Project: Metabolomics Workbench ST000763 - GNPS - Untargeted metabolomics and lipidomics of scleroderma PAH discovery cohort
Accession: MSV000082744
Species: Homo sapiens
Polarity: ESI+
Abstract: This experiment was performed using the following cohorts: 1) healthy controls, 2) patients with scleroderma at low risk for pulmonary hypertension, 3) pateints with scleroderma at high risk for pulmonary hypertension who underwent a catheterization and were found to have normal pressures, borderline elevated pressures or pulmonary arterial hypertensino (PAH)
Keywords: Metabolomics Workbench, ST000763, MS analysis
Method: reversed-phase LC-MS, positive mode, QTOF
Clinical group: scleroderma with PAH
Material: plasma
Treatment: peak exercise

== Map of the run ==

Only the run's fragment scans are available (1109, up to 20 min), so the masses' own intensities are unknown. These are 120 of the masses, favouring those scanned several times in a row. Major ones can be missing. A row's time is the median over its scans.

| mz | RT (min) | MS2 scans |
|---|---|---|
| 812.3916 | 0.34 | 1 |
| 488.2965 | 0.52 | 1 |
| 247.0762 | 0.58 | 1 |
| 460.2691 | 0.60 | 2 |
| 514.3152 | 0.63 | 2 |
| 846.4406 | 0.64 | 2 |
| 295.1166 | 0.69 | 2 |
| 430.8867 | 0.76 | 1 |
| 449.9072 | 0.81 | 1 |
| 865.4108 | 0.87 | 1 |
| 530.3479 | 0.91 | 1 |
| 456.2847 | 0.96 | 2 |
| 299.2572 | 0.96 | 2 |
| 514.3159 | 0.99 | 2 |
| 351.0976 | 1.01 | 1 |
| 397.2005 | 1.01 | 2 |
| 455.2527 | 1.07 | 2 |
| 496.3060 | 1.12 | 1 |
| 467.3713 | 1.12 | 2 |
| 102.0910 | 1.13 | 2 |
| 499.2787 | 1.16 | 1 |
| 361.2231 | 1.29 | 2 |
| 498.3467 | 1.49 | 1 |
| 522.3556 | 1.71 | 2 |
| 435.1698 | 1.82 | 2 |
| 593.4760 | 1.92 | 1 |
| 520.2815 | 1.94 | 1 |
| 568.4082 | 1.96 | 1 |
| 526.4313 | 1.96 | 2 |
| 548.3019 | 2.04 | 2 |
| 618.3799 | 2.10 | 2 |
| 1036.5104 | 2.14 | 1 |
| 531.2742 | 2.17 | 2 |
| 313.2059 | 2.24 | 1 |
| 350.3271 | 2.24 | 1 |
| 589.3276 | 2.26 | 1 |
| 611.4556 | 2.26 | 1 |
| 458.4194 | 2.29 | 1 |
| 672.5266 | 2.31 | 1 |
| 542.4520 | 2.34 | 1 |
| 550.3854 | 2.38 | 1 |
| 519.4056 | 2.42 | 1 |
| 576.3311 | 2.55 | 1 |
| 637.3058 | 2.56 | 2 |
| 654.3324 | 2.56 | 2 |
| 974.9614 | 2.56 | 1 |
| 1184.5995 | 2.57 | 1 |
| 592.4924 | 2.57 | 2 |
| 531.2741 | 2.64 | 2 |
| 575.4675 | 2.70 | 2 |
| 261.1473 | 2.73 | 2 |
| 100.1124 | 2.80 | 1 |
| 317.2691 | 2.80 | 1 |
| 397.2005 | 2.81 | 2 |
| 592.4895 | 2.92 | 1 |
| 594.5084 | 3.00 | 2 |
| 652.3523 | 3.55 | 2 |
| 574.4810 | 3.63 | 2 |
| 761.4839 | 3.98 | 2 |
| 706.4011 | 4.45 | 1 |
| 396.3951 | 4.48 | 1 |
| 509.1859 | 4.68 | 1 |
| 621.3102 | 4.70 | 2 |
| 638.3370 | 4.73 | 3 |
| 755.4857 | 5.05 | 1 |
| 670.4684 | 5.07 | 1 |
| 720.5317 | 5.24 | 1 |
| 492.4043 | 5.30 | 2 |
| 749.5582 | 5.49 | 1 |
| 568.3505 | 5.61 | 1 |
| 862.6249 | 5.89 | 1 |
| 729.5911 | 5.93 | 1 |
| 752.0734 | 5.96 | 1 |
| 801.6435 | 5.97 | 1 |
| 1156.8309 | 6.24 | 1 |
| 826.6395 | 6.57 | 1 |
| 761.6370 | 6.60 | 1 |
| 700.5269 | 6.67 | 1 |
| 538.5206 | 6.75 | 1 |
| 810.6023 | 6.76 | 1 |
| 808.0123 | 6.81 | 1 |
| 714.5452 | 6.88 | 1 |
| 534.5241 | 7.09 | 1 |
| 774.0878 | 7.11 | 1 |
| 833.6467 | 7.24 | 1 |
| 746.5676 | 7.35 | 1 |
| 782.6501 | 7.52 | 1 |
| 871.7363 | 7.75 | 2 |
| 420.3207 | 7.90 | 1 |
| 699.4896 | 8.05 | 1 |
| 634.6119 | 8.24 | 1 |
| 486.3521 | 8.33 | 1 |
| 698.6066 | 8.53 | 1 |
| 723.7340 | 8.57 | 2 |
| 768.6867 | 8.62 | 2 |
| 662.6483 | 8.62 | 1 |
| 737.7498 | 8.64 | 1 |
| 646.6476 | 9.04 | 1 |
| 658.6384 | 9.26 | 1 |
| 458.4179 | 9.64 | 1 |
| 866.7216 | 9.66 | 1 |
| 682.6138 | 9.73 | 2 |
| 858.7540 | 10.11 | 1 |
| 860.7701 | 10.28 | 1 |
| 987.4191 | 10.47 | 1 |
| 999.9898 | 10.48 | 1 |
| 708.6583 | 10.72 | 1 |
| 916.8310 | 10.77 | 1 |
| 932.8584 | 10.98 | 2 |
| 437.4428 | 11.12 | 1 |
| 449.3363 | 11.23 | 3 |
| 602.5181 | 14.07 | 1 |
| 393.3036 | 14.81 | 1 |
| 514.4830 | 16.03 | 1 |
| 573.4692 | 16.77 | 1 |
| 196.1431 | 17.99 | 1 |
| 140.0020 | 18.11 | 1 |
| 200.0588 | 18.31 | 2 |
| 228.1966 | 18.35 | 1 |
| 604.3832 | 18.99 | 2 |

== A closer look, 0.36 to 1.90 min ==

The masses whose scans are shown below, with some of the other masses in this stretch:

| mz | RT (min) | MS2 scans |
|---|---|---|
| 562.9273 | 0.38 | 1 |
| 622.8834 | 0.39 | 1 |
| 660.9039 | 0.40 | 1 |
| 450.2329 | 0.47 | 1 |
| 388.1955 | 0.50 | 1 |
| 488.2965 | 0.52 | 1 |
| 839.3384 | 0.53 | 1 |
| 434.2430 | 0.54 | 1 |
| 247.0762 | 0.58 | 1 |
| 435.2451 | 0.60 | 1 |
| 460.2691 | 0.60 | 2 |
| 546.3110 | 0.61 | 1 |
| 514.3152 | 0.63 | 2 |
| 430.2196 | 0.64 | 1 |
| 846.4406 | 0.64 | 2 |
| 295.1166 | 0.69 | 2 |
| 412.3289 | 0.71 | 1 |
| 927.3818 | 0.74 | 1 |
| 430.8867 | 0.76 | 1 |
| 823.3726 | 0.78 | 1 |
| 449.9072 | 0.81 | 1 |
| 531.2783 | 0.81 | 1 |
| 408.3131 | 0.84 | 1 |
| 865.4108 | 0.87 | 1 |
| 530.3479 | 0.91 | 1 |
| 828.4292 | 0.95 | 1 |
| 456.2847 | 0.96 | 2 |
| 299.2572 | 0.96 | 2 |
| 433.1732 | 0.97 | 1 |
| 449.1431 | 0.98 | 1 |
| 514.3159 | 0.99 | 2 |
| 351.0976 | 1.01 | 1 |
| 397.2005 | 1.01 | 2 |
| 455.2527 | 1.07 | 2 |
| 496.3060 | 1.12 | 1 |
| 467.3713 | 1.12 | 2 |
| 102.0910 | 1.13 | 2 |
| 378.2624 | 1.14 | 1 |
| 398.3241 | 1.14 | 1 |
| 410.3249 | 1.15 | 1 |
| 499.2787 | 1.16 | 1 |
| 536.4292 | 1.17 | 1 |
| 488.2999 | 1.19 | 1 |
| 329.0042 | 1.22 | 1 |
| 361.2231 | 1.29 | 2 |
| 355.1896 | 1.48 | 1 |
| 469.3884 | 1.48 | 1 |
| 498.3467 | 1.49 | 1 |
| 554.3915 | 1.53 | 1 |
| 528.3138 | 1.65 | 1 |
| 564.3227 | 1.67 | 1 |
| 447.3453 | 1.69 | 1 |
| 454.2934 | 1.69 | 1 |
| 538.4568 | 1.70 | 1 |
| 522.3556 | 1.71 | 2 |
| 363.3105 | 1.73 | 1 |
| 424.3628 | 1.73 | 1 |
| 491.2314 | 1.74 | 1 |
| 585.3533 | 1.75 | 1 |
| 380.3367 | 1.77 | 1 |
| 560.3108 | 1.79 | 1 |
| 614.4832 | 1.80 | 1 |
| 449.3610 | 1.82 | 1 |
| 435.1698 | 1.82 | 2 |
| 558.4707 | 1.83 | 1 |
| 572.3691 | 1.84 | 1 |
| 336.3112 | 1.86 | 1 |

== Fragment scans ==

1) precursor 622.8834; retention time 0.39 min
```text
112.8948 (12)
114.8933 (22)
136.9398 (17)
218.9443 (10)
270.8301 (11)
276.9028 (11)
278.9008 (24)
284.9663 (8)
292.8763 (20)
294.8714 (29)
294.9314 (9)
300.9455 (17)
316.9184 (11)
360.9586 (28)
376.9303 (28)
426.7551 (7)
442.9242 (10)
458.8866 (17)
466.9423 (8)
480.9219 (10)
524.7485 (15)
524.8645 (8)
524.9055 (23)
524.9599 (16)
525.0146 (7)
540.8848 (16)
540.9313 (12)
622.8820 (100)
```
Likely inorganic or metal-containing ion. Estimated probability 0.80.

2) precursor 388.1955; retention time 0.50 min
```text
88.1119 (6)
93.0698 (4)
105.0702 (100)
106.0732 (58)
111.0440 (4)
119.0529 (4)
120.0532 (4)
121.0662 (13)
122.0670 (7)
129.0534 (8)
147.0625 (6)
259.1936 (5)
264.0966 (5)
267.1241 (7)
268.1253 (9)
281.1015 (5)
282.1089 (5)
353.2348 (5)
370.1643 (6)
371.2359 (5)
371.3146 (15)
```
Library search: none. Formula: undetermined. Low-mass fragments fit 105.0702 C8H9+, 88.1119 C5H14N+.

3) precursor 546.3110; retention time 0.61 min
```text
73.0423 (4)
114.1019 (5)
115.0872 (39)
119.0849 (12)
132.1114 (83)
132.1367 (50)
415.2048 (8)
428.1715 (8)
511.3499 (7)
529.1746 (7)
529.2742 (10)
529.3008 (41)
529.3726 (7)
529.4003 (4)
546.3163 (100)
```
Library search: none. Formula: undetermined. Low-mass fragments fit 119.0849 C9H11+, 115.0872 C5H11N2O+, 114.1019 C5H12N3+.

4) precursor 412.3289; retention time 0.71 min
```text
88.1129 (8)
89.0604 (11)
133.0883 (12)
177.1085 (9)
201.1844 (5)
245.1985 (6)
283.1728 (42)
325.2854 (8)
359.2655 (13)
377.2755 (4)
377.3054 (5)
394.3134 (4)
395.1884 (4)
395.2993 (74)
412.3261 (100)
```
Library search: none. Formula: undetermined. Low-mass fragments fit 89.0604 C4H9O2+, 88.1129 C5H14N+.

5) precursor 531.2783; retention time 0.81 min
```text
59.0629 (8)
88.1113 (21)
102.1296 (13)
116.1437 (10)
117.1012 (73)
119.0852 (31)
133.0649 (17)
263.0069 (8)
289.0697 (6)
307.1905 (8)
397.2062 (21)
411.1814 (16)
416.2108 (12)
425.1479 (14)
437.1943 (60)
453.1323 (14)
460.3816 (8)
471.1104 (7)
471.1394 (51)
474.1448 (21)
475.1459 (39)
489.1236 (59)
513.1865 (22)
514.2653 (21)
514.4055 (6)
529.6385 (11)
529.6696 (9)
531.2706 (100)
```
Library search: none. Formula: undetermined. Low-mass fragments fit 119.0852 C9H11+, 116.1437 C7H18N+, 88.1113 C5H14N+.

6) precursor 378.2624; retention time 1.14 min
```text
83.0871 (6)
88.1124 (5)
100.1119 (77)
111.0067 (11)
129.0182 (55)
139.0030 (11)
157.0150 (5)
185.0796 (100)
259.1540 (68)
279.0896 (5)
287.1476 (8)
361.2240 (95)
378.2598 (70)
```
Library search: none. Formula: undetermined. Low-mass fragments fit 100.1119 C6H14N+, 88.1124 C5H14N+.

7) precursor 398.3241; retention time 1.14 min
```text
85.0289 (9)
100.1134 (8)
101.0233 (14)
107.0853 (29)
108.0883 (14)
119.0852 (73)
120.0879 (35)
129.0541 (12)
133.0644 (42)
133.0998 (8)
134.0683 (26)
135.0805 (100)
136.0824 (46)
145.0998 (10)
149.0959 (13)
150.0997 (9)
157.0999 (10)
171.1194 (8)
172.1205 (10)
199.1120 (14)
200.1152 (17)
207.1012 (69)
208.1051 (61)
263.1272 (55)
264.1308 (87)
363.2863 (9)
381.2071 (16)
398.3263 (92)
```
Assigned product ions: 207.1012 C12H15O3+, 135.0805 C9H11O+, 133.0644 C9H9O+, 119.0852 C9H11+, 107.0853 C8H11+, 101.0233 C4H5O3+. Ion formula probably C23H44NO4+.

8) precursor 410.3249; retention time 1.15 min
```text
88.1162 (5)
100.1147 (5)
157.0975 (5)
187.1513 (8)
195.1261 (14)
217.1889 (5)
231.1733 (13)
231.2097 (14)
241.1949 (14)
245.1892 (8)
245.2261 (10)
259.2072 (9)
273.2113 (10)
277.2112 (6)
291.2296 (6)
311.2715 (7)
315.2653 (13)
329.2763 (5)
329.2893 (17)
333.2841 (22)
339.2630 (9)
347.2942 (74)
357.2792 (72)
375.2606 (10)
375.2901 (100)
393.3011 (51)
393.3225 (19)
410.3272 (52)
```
Likely formula C24H40O4 ([M+NH4]+, ion C24H44NO4+). Estimated probability 0.90.

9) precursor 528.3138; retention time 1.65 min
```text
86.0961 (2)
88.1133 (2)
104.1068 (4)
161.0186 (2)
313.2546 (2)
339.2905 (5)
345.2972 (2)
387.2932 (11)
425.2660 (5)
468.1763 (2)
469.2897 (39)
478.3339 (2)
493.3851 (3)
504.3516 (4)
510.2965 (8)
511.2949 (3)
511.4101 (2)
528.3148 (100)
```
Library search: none. Formula: undetermined. Precursor loses C2H8NO4P to 387.2932. Low-mass fragments fit 104.1068 C5H14NO+.

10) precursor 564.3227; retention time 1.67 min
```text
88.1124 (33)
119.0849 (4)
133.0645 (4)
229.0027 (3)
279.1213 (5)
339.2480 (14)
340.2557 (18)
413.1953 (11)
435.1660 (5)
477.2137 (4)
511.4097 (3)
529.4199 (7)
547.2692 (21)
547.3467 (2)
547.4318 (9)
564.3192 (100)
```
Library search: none. Formula: undetermined. Low-mass fragments fit 119.0849 C9H11+, 88.1124 C5H14N+.

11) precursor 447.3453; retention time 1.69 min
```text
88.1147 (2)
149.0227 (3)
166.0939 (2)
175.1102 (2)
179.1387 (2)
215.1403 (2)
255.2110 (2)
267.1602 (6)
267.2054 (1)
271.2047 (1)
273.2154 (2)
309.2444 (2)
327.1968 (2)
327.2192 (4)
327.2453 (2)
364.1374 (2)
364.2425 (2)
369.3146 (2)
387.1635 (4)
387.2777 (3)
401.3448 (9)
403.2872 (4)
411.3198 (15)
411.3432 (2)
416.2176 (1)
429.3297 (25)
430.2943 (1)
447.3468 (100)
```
Ion formula probably C28H47O4+.

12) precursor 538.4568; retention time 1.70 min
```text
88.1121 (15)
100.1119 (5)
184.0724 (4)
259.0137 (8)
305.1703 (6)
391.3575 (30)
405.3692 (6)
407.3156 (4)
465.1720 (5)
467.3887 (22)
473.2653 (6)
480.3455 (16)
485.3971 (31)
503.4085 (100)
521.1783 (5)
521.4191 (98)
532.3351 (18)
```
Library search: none. Ranked ion formulas (unconfirmed): C31H60N3O4+, score 0.10. Low-mass fragments fit 100.1119 C6H14N+, 88.1121 C5H14N+.

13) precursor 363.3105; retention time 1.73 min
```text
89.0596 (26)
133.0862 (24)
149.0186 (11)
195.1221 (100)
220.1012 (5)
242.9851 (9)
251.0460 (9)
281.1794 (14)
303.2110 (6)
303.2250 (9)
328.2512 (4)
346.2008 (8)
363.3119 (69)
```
Likely formula C20H42O5 ([M+H]+, ion C20H43O5+). This scan alone may not settle the call. Estimated probability 0.90.
Chance of each structure for C20H42O5 [M+H]+: 3,6,9,12-Tetraoxatetracosan-1-ol, CCCCCCCCCCCCOCCOCCOCCOCCO: 27%; other: 73%

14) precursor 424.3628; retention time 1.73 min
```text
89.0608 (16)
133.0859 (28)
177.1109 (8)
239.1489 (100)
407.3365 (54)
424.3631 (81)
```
Likely Laureth-5, CCCCCCCCCCCCOCCOCCOCCOCCOCCO or a close isomer (C22H46O6, [M+NH4]+). Estimated probability 0.78.

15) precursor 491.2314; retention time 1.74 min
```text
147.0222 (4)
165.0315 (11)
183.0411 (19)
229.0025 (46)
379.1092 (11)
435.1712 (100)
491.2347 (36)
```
Fragments: 435.1712 C19H33O7P2+, 379.1092 C15H25O7P2+, 229.0025 C5H11O6P2+, 165.0315 C5H10O4P+. Ion formula probably C23H41O7P2+. Estimated probability 0.59. Class: Benzene and substituted derivatives.

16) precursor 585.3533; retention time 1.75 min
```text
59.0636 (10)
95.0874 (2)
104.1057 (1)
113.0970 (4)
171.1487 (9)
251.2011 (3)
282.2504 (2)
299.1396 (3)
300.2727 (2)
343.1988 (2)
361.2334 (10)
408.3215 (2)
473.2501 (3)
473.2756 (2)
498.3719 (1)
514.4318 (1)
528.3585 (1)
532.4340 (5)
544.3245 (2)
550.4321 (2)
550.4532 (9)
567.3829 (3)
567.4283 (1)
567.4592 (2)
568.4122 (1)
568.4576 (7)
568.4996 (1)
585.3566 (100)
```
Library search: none. Formula: undetermined. Low-mass fragments fit 113.0970 C7H13O+.

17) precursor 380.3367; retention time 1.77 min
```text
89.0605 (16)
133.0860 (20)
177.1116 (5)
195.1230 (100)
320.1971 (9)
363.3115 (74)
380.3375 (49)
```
Elutes with scan 13, and the two masses fit one molecule, C20H42O5, as [M+H]+ there and [M+NH4]+ here. Assigned product ions: 363.3115 C20H43O5+, 195.1230 C8H19O5+. Likely 3,6,9,12-Tetraoxatetracosan-1-ol, CCCCCCCCCCCCOCCOCCOCCOCCO or a close isomer (C20H42O5, [M+NH4]+). Estimated probability 0.79.

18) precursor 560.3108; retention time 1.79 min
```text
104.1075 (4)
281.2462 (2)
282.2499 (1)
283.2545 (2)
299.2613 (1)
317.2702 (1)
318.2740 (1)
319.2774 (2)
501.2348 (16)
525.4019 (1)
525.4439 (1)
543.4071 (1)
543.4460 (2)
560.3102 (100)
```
The ion is C26H52KNO7P+.

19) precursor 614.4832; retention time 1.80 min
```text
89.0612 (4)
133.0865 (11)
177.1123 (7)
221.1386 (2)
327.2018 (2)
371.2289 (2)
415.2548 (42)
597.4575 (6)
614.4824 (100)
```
Fragment formulas: 415.2548 C18H39O10+, 177.1123 C8H17O4+, 133.0865 C6H13O3+. Likely formula C31H64O10 ([M+NH4]+, ion C31H68NO10+). Estimated probability 0.85.
Chance of each structure for C31H64O10 [M+NH4]+: CCCCCCCCCCCCCOCCOCCOCCOCCOCCOCCOCCOCCOCCO: 5%; CCCCCCCC(CCCCC)OCCOCCOCCOCCOCCOCCOCCOCCOCCO: 5%; CCCCCCCCCCCC(C)OCCOCCOCCOCCOCCOCCOCCOCCOCCO (in silico): 3%; other: 87%

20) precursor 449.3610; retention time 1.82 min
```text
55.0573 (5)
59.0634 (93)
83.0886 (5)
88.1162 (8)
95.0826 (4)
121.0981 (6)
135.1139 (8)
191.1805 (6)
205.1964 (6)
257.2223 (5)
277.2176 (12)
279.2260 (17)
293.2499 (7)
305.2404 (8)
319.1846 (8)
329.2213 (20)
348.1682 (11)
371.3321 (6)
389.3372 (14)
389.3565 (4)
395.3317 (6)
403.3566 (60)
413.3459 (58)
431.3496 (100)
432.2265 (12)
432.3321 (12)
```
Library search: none. Formula: undetermined. Precursor loses H2O to 431.3496, CH2O2 to 403.3566.

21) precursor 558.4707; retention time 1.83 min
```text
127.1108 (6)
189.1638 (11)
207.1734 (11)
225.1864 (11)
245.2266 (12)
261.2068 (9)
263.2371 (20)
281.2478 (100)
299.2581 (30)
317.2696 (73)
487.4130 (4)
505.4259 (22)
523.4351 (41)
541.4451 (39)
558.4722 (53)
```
Ion formula probably C32H64NO6+. Estimated probability 0.89.

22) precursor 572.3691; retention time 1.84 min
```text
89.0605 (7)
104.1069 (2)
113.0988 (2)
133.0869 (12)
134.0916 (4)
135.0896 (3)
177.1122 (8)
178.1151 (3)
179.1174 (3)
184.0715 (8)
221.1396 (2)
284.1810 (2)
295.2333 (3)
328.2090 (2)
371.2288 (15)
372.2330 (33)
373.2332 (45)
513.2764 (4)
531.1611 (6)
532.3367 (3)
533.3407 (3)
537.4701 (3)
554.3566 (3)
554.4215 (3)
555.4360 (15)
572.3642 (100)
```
Ion formula probably C30H55NO7P+. This scan alone may not settle the call.

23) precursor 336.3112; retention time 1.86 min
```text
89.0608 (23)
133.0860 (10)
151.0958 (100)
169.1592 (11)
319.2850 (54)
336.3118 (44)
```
Likely Triethylene Glycol Monododecyl Ether, CCCCCCCCCCCCOCCOCCOCCO or a close isomer (C18H38O4, [M+NH4]+). Estimated probability 0.80. Class: Organooxygen compounds.

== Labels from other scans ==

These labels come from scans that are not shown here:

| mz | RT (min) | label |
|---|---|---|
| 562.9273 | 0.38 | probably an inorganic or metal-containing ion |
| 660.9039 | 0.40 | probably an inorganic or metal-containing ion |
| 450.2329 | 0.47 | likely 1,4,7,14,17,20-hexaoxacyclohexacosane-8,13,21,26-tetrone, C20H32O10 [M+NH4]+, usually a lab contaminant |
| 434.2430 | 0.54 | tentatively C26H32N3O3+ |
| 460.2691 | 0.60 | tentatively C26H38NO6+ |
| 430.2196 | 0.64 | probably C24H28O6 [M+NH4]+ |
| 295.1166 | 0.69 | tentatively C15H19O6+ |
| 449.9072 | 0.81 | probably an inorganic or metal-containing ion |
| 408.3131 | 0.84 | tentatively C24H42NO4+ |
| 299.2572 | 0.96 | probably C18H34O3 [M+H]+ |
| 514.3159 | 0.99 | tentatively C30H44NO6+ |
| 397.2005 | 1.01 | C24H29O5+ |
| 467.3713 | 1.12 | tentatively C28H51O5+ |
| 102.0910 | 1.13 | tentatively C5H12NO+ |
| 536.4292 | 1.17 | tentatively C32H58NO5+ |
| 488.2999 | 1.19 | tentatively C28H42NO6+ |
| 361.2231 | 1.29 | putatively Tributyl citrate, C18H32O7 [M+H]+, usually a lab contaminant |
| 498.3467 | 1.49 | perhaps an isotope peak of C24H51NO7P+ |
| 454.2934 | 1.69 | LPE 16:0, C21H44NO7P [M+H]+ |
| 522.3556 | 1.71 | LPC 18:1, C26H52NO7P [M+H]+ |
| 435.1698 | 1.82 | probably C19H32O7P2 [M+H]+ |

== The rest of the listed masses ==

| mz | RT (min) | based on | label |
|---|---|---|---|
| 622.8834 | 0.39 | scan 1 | probably an inorganic or metal-containing ion |
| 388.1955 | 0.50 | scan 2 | unknown |
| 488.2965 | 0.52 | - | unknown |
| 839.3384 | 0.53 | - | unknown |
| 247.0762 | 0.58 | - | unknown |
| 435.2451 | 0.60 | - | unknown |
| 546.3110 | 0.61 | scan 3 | unknown |
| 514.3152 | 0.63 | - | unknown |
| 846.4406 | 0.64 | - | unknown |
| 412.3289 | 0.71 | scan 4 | unknown |
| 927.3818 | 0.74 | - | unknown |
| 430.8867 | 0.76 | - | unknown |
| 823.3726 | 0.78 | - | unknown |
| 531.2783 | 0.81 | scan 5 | unknown |
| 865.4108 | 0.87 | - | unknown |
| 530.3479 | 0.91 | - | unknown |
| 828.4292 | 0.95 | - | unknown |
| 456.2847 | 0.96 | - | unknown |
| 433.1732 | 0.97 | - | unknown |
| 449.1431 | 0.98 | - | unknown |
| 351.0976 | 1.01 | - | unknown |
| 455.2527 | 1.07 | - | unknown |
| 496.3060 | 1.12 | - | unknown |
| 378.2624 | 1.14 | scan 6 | unknown |
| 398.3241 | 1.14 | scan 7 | tentatively C23H44NO4+ |
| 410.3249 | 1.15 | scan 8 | probably C24H40O4 [M+NH4]+ |
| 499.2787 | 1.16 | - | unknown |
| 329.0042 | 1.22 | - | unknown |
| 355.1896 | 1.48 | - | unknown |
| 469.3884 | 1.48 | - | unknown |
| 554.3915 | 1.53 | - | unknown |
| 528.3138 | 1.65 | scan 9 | unknown |
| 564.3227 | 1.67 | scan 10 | unknown |
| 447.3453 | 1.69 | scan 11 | tentatively C28H47O4+ |
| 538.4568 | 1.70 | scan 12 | unknown |
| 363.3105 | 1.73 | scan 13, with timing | probably [M+H]+ of the molecule that gives 380.3367 (likely 3,6,9,12-Tetraoxatetracosan-1-ol or an isomer), usually a lab contaminant |
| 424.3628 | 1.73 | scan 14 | likely Laureth-5 or an isomer, C22H46O6 [M+NH4]+, usually a lab contaminant |
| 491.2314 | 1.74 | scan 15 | tentatively C23H41O7P2+ |
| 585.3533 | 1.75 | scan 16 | unknown |
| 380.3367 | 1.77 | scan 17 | likely 3,6,9,12-Tetraoxatetracosan-1-ol or an isomer, C20H42O5 [M+NH4]+, usually a lab contaminant |
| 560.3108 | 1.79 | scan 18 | probably C26H52KNO7P+ |
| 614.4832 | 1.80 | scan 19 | probably C31H64O10 [M+NH4]+, in a PEG-type series, so probably a contaminant |
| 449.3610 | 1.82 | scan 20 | unknown |
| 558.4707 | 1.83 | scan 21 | tentatively C32H64NO6+ |
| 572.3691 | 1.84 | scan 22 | tentatively C30H55NO7P+ |
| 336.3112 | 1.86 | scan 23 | likely Triethylene Glycol Monododecyl Ether or an isomer, C18H38O4 [M+NH4]+, usually a lab contaminant |

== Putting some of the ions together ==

- At 1.77 min, 2 masses probably come from one molecule, likely 3,6,9,12-Tetraoxatetracosan-1-ol or an isomer (C20H42O5), usually a lab contaminant: 380.3367 [M+NH4]+ and 363.3105 [M+H]+.